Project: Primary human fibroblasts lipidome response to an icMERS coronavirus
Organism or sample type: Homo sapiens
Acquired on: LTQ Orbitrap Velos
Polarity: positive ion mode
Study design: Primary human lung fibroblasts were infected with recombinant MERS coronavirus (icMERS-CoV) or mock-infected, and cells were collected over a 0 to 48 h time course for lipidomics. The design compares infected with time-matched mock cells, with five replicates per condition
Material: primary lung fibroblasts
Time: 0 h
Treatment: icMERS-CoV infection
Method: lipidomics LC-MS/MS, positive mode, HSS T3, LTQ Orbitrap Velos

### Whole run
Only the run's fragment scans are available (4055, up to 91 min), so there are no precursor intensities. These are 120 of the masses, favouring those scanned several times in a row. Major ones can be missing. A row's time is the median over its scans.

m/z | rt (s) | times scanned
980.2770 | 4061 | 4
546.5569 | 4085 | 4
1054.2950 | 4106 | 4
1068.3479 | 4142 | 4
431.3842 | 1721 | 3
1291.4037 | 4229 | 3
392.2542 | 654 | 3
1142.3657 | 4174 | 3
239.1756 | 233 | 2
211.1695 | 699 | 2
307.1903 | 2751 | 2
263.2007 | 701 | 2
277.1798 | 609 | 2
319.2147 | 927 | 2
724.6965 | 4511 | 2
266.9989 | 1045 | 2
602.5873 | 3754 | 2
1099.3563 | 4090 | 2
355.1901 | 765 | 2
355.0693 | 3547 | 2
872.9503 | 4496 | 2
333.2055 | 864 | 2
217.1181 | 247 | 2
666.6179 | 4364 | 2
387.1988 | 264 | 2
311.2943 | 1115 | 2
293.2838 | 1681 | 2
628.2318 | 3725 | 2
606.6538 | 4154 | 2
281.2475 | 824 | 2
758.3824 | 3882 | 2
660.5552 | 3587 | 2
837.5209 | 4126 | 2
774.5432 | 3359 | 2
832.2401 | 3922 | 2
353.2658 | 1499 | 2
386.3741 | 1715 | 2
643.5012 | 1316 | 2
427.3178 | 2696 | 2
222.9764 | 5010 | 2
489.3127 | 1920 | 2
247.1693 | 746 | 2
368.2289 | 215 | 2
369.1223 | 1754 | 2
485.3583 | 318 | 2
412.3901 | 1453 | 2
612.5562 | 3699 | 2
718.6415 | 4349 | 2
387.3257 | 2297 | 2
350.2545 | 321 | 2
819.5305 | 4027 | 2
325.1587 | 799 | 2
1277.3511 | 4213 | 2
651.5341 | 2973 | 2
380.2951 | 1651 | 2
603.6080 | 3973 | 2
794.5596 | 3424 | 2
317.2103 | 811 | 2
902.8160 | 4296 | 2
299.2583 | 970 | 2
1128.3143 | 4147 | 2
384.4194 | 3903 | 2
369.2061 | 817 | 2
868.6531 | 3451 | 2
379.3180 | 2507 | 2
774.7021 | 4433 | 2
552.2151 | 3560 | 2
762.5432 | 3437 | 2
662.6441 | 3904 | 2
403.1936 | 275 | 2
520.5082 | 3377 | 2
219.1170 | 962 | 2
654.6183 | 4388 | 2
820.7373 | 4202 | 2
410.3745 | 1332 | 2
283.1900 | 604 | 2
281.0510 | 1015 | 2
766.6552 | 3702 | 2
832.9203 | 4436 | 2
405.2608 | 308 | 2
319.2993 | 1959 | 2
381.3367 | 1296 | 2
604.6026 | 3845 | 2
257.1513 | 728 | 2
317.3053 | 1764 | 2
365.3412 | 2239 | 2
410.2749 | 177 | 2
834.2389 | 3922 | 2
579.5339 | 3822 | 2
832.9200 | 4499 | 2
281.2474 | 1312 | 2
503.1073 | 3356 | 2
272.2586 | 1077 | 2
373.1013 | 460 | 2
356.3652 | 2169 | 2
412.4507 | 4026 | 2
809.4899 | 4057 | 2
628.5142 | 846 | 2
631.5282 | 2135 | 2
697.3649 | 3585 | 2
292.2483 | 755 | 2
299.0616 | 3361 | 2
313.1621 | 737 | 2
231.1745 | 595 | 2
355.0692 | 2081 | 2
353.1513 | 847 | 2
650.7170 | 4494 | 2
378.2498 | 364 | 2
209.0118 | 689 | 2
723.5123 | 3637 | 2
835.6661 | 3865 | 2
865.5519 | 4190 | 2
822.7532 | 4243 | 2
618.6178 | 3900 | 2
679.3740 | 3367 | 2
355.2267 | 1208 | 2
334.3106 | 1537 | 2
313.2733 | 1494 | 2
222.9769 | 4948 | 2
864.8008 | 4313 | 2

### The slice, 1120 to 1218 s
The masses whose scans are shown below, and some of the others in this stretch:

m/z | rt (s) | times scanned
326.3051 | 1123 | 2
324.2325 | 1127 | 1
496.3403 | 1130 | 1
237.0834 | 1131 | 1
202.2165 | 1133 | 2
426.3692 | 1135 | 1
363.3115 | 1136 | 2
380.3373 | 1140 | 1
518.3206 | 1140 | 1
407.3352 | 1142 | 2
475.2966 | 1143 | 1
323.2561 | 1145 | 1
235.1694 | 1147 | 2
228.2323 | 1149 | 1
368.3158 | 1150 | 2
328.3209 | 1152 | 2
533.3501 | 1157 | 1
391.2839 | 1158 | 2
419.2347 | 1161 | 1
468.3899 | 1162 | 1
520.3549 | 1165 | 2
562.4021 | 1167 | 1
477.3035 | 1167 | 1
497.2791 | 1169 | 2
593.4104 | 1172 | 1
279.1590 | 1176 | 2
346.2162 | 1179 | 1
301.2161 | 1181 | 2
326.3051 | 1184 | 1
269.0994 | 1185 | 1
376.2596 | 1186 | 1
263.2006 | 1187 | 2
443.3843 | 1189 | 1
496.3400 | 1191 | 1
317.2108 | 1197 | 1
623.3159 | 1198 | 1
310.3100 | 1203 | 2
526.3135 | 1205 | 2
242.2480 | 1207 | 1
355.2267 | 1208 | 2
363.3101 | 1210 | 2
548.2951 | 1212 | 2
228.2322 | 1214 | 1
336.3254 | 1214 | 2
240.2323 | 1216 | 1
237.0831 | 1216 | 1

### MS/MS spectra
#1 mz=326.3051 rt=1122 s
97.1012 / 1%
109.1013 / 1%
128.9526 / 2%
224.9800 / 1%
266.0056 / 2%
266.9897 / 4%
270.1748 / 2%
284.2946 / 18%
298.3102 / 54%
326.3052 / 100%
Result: The ion is C20H40NO2+. (p = 1.00).
Fragment ions:
- 326.3052 = C20H40NO2+ (precursor)
- 298.3102 = C19H40NO+
- 284.2946 = C18H38NO+

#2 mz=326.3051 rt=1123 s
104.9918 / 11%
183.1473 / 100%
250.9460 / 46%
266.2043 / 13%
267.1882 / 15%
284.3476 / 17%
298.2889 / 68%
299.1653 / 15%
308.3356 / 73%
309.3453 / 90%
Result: Tentative composition C20H40NO2+. Some main peaks are unassigned, so the spectrum may be mixed.

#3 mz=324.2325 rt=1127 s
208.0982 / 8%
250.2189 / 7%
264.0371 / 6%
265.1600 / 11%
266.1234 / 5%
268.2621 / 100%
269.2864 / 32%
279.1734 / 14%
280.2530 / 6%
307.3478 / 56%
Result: Precursor loses C2H7N to 279.1734, C3H9N to 265.1600.

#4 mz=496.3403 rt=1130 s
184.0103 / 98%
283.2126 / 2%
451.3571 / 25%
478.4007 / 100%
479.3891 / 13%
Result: Tentative composition C24H51NO7P+. This scan alone may not settle the call. Some main peaks are unassigned, so the spectrum may be mixed.

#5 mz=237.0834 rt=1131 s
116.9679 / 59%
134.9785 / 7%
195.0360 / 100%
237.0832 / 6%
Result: Likely inorganic or metal-containing ion. (p = 0.93)

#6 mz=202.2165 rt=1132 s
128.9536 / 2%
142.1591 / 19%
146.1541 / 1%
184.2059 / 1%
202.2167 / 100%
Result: Likely formula C12H27NO ([M+H]+, ion C12H28NO+). (p = 0.87).
Fragment ions:
- 202.2167 = C12H28NO+ (precursor)
- 184.2059 = C12H26N+
- 146.1541 = C8H20NO+
- 142.1591 = C9H20N+

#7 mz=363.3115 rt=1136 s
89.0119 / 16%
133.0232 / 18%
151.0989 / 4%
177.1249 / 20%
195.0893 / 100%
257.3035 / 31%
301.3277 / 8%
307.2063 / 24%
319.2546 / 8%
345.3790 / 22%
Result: The ion is C20H43O5+. This scan alone may not settle the call. Some main peaks are unassigned, so the spectrum may be mixed.

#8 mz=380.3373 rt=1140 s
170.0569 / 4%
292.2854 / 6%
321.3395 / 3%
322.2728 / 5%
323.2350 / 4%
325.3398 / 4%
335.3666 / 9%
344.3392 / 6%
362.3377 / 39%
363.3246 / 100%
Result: Tentative composition C20H46NO5+. This ion alone may not settle the call. Some main peaks are unassigned, so the spectrum may be mixed.

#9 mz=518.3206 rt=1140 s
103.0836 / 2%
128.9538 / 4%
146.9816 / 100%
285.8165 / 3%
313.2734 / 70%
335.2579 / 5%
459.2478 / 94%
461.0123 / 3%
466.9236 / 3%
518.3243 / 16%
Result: Likely formula C24H50NO7P ([M+Na]+, ion C24H50NNaO7P+). (p = 1.00). Class: Glycerophospholipids.
Fragment ions:
- 518.3243 = C24H50NNaO7P+ (precursor)
- 459.2478 = C21H41NaO7P+
- 335.2579 = C21H35O3+
- 313.2734 = C19H37O3+
- 146.9816 = C2H5NaO4P+

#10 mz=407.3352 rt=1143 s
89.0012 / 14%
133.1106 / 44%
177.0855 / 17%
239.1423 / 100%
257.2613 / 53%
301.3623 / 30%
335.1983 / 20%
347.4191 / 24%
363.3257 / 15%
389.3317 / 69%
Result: The ion is C22H47O6+. This scan alone may not settle the call. Some main peaks are unassigned, so the spectrum may be mixed.

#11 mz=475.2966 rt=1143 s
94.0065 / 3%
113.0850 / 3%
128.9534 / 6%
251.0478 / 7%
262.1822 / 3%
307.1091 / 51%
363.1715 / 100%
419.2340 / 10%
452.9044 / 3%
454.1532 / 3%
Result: Likely formula C28H43O4P ([M+H]+, ion C28H44O4P+). (p = 0.97). Class: Organic phosphoric acids and derivatives.
Fragment ions:
- 419.2340 = C24H36O4P+
- 363.1715 = C20H28O4P+
- 307.1091 = C16H20O4P+
Candidates for C28H43O4P [M+H]+, with the chance of each:
- bis(2,4-ditert-butylphenyl) hydrogen phosphate, CC(C)(C)c1ccc(OP(=O)(O)Oc2ccc(C(C)(C)C)cc2C(C)(C)C)c(C(C)(C)C)c1, p=35%
- none of these, p=65%

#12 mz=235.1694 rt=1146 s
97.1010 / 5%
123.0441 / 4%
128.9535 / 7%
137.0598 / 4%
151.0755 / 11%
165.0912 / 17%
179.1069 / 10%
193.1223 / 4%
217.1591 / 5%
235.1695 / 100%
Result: The ion is C15H23O2+. (p = 1.00).
Fragment ions:
- 235.1695 = C15H23O2+ (precursor)
- 217.1591 = C15H21O+
- 193.1223 = C12H17O2+
- 179.1069 = C11H15O2+
- 165.0912 = C10H13O2+
- 151.0755 = C9H11O2+
- 137.0598 = C8H9O2+
- 123.0441 = C7H7O2+
- 97.1010 = C7H13+

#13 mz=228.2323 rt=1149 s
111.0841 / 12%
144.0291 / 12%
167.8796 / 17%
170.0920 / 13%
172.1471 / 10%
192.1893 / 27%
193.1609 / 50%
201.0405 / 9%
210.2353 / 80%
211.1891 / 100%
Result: Tentative composition C14H30NO+. This scan alone may not settle the call. Some main peaks are unassigned, so the spectrum may be mixed.

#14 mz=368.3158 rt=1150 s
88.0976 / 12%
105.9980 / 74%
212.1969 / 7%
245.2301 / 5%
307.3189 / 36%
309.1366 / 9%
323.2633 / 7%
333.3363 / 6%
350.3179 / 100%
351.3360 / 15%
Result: The ion is C22H42NO3+. This scan alone may not settle the call. Some main peaks are unassigned, so the spectrum may be mixed.

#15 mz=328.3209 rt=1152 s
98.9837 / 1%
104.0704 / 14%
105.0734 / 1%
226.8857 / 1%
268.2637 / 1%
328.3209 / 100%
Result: The ion is C20H42NO2+. (p = 1.00).
Fragment ions:
- 328.3209 = C20H42NO2+ (precursor)
- 268.2637 = C17H34NO+
- 104.0704 = C4H10NO2+

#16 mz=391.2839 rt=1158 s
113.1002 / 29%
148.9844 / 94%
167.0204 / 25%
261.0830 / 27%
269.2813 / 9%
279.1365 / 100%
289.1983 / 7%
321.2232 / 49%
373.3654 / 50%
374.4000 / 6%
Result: Tentative composition C24H39O4+. Some main peaks are unassigned, so the spectrum may be mixed.

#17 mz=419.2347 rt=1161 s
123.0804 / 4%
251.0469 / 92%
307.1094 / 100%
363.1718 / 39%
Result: [M+H]+ of C24H35O4P; a weak lead is CC(C)(C)c1ccc(OP(=O)(O)Oc2ccccc2C(C)(C)C)c(C(C)(C)C)c1 or something close to it. (p = 0.51). Class: Organic phosphoric acids and derivatives.
Fragment ions:
- 363.1718 = C20H28O4P+
- 307.1094 = C16H20O4P+
- 251.0469 = C12H12O4P+
Candidates for C24H35O4P [M+H]+, with the chance of each:
- CC(C)(C)c1ccc(OP(=O)(O)Oc2ccccc2C(C)(C)C)c(C(C)(C)C)c1, p=11%
- CC(C)(C)c1ccc(OP(=O)(O)Oc2ccc(C(C)(C)C)cc2C(C)(C)C)cc1 (in silico), p=5%
- none of these, p=84%

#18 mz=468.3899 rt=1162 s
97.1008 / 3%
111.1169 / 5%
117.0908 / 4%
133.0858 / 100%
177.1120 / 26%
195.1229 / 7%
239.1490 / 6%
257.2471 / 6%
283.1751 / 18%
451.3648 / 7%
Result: [M+NH4]+ of C24H50O7; a weak lead is Hexaethylene glycol monododecyl ether, CCCCCCCCCCCCOCCOCCOCCOCCOCCOCCO or something close to it. (p = 0.52). Class: Organooxygen compounds.
Fragment ions:
- 283.1751 = C12H27O7+
- 257.2471 = C16H33O2+
- 239.1490 = C10H23O6+
- 195.1229 = C8H19O5+
- 117.0908 = C6H13O2+
- 111.1169 = C8H15+
Candidates for C24H50O7 [M+NH4]+, with the chance of each:
- Hexaethylene glycol monododecyl ether, CCCCCCCCCCCCOCCOCCOCCOCCOCCOCCO, p=34%
- none of these, p=66%

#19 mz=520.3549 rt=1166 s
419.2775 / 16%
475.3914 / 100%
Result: Tentative composition C30H51NO4P+. This scan alone may not settle the call. Some main peaks are unassigned, so the spectrum may be mixed.

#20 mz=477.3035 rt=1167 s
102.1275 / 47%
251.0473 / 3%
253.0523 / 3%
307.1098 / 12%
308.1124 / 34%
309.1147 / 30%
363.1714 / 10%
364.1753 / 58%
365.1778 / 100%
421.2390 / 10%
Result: Tentative composition C28H44O4P+. What was isolated is the M+2 isotope of that ion.

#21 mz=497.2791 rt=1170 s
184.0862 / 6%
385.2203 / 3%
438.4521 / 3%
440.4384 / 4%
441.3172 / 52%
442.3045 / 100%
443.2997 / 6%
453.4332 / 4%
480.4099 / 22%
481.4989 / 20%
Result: Tentative composition C24H41N4O5S+. This scan alone may not settle the call. Some main peaks are unassigned, so the spectrum may be mixed.

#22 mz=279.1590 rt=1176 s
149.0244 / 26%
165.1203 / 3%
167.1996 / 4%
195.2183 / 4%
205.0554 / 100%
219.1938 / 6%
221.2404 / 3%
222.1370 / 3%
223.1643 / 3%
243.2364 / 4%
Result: The ion is C16H23O4+. This scan alone may not settle the call. Some main peaks are unassigned, so the spectrum may be mixed.

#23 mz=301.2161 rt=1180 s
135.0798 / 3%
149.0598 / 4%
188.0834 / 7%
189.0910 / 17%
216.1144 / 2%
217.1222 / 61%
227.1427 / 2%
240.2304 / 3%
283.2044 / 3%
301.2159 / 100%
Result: The ion is C20H29O2+. (p = 1.00).
Fragment ions:
- 301.2159 = C20H29O2+ (precursor)
- 283.2044 = C20H27O+
- 217.1222 = C14H17O2+
- 189.0910 = C12H13O2+
- 188.0834 = C12H12O2+•
- 149.0598 = C9H9O2+
- 135.0798 = C9H11O+

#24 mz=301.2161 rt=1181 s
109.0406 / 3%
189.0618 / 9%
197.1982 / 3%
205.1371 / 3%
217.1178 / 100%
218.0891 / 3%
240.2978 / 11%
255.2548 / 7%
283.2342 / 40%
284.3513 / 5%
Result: The ion is C20H29O2+. This scan alone may not settle the call. Some main peaks are unassigned, so the spectrum may be mixed.

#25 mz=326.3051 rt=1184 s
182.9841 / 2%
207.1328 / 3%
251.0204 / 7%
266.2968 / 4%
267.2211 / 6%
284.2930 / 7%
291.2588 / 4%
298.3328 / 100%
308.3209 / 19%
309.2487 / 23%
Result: Tentative composition C20H40NO2+. Some main peaks are unassigned, so the spectrum may be mixed.

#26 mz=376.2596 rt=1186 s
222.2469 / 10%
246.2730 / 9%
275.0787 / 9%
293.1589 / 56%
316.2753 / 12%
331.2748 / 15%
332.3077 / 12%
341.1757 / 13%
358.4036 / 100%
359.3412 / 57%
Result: The ion is C21H34N3O3+. This scan alone may not settle the call.

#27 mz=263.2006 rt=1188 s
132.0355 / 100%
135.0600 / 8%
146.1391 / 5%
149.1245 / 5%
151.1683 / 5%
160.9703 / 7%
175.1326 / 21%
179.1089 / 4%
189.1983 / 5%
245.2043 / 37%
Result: The ion is C17H27O2+. This scan alone may not settle the call. Some main peaks are unassigned, so the spectrum may be mixed.

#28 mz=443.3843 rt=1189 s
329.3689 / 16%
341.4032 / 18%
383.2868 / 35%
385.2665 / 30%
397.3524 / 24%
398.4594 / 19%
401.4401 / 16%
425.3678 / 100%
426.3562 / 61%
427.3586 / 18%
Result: Tentative composition C25H51N2O4+.

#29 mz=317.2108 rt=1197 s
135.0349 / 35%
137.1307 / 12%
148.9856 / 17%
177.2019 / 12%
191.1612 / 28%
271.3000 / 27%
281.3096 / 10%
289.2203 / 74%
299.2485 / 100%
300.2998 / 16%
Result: The ion is C20H29O3+. This scan alone may not settle the call. Some main peaks are unassigned, so the spectrum may be mixed.

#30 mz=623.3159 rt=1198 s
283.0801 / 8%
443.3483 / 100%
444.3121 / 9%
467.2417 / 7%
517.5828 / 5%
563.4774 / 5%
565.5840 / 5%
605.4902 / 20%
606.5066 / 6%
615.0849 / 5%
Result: The ion is C27H53NaO12P+. This scan alone may not settle the call.

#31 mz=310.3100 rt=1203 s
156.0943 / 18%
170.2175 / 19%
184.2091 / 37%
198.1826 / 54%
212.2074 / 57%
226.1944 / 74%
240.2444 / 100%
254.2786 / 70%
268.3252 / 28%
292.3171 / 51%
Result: Tentative composition C20H40NO+. Some main peaks are unassigned, so the spectrum may be mixed.

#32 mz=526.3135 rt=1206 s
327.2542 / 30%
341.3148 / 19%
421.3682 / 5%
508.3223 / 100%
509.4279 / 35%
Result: Tentative composition C24H49NO9P+. Some main peaks are unassigned, so the spectrum may be mixed.

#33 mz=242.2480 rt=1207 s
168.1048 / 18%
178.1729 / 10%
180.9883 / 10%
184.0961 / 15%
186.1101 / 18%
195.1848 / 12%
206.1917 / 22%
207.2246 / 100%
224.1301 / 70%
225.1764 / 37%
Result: Tentative composition C15H32NO+. This scan alone may not settle the call. Some main peaks are unassigned, so the spectrum may be mixed.

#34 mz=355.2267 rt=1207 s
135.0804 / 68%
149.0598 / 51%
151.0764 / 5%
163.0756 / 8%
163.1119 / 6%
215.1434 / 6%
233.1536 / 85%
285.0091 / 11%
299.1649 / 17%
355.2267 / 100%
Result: The ion is C23H31O3+. (p = 0.99).
Fragment ions:
- 355.2267 = C23H31O3+ (precursor)
- 299.1649 = C19H23O3+
- 233.1536 = C15H21O2+
- 215.1434 = C15H19O+
- 163.1119 = C11H15O+
- 163.0756 = C10H11O2+
- 149.0598 = C9H9O2+
- 135.0804 = C9H11O+

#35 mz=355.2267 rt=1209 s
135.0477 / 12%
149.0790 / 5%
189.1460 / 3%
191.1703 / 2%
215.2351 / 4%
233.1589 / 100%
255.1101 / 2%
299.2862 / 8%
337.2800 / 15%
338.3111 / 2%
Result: Tentative composition C23H31O3+. Some main peaks are unassigned, so the spectrum may be mixed.

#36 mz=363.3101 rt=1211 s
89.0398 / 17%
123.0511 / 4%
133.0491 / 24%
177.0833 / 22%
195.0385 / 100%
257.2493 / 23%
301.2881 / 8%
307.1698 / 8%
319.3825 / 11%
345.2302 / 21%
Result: The ion is C20H43O5+. This scan alone may not settle the call. Some main peaks are unassigned, so the spectrum may be mixed.

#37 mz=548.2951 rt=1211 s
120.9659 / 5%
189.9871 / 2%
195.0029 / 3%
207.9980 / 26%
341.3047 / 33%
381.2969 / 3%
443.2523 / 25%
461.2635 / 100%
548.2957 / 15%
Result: [M+Na]+ of LPS 18:0, C24H48NO9P. (p = 0.93).
Fragment ions:
- 548.2957 = C24H48NNaO9P+ (precursor)
- 461.2635 = C21H43NaO7P+
- 443.2523 = C21H41NaO6P+
- 341.3047 = C21H41O3+
- 207.9980 = C3H8NNaO6P+

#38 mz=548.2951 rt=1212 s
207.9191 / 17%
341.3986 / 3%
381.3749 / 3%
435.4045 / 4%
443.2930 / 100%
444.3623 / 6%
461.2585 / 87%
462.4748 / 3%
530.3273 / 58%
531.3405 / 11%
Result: Tentative composition C24H48NNaO9P+.

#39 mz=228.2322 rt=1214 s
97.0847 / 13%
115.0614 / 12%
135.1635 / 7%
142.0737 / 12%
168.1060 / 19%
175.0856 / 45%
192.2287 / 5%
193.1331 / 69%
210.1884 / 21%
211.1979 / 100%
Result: The ion is C14H30NO+. This scan alone may not settle the call. Some main peaks are unassigned, so the spectrum may be mixed.

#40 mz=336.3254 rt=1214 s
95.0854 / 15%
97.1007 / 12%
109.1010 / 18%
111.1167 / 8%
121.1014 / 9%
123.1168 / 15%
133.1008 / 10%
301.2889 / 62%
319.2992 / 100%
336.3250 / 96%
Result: The ion is C22H42NO+. (p = 1.00).
Fragment ions:
- 336.3250 = C22H42NO+ (precursor)
- 319.2992 = C22H39O+
- 301.2889 = C22H37+
- 133.1008 = C10H13+
- 123.1168 = C9H15+
- 121.1014 = C9H13+
- 111.1167 = C8H15+
- 109.1010 = C8H13+
- 97.1007 = C7H13+
- 95.0854 = C7H11+

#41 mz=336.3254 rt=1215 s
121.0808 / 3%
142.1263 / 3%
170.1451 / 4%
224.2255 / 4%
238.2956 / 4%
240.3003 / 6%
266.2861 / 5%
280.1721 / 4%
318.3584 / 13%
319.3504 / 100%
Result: The ion is C22H42NO+. This scan alone may not settle the call. Some main peaks are unassigned, so the spectrum may be mixed.

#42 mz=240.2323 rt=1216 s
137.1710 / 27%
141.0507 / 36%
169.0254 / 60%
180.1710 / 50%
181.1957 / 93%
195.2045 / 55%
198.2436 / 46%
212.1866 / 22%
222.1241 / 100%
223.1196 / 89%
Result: Tentative composition C15H30NO+. This scan alone may not settle the call. Some main peaks are unassigned, so the spectrum may be mixed.

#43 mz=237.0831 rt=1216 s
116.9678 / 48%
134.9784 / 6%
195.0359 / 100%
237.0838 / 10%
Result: Likely inorganic or metal-containing ion. (p = 0.93)

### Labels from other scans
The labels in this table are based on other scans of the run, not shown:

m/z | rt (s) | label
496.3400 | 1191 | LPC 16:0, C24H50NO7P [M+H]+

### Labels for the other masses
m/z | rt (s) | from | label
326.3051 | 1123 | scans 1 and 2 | C20H40NO2+
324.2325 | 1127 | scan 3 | unknown
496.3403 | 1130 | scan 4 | tentatively C24H51NO7P+ (the spectrum may be mixed)
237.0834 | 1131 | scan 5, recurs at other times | probably an inorganic or metal-containing ion (perhaps background, or a peak's tail)
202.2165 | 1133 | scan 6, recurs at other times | probably C12H27NO [M+H]+ (perhaps background, or a peak's tail)
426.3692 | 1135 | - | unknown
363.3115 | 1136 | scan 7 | probably C20H43O5+ (the spectrum may be mixed)
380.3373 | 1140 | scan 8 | tentatively C20H46NO5+ (the spectrum may be mixed)
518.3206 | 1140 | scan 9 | probably C24H50NO7P [M+Na]+
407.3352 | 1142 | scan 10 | probably C22H47O6+ (the spectrum may be mixed)
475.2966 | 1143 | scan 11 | probably C28H43O4P [M+H]+
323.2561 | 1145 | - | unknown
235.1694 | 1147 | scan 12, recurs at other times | C15H23O2+ (perhaps background, or a peak's tail)
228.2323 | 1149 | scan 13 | tentatively C14H30NO+ (the spectrum may be mixed)
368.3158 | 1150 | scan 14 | probably C22H42NO3+ (the spectrum may be mixed)
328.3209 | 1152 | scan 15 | C20H42NO2+
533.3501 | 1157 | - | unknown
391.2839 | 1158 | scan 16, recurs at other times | tentatively C24H39O4+ (the spectrum may be mixed) (perhaps background, or a peak's tail)
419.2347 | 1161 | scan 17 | tentatively CC(C)(C)c1ccc(OP(=O)(O)Oc2ccccc2C(C)(C)C)c(C(C)(C)C)c1 or an isomer, C24H35O4P [M+H]+, usually a lab contaminant
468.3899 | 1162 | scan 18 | tentatively Hexaethylene glycol monododecyl ether or an isomer, C24H50O7 [M+NH4]+, usually a lab contaminant
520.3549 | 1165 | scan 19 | tentatively C30H51NO4P+ (the spectrum may be mixed)
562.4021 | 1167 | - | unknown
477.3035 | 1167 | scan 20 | perhaps an isotope peak of C28H44O4P+
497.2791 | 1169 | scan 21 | tentatively C24H41N4O5S+ (the spectrum may be mixed)
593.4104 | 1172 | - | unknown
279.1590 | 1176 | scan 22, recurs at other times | probably C16H23O4+ (the spectrum may be mixed) (perhaps background, or a peak's tail)
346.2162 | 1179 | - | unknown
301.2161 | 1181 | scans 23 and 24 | C20H29O2+
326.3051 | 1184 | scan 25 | tentatively C20H40NO2+ (the spectrum may be mixed)
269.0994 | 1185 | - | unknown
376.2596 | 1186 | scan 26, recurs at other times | probably C21H34N3O3+ (perhaps background, or a peak's tail)
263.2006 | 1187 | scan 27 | probably C17H27O2+ (the spectrum may be mixed)
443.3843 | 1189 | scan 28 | tentatively C25H51N2O4+
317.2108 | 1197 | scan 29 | probably C20H29O3+ (the spectrum may be mixed)
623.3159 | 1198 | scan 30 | probably C27H53NaO12P+
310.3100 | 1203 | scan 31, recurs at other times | tentatively C20H40NO+ (the spectrum may be mixed) (perhaps background, or a peak's tail)
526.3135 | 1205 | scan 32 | tentatively C24H49NO9P+ (the spectrum may be mixed)
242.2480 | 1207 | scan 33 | tentatively C15H32NO+ (the spectrum may be mixed)
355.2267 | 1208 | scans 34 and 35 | C23H31O3+
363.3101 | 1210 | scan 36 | probably C20H43O5+ (the spectrum may be mixed)
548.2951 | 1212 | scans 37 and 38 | LPS 18:0, C24H48NO9P [M+Na]+
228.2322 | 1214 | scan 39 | probably C14H30NO+ (the spectrum may be mixed)
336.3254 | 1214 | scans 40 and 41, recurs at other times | C22H42NO+ (perhaps background, or a peak's tail)
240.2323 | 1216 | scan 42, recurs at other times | tentatively C15H30NO+ (the spectrum may be mixed) (perhaps background, or a peak's tail)
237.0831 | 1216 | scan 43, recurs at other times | probably an inorganic or metal-containing ion (perhaps background, or a peak's tail)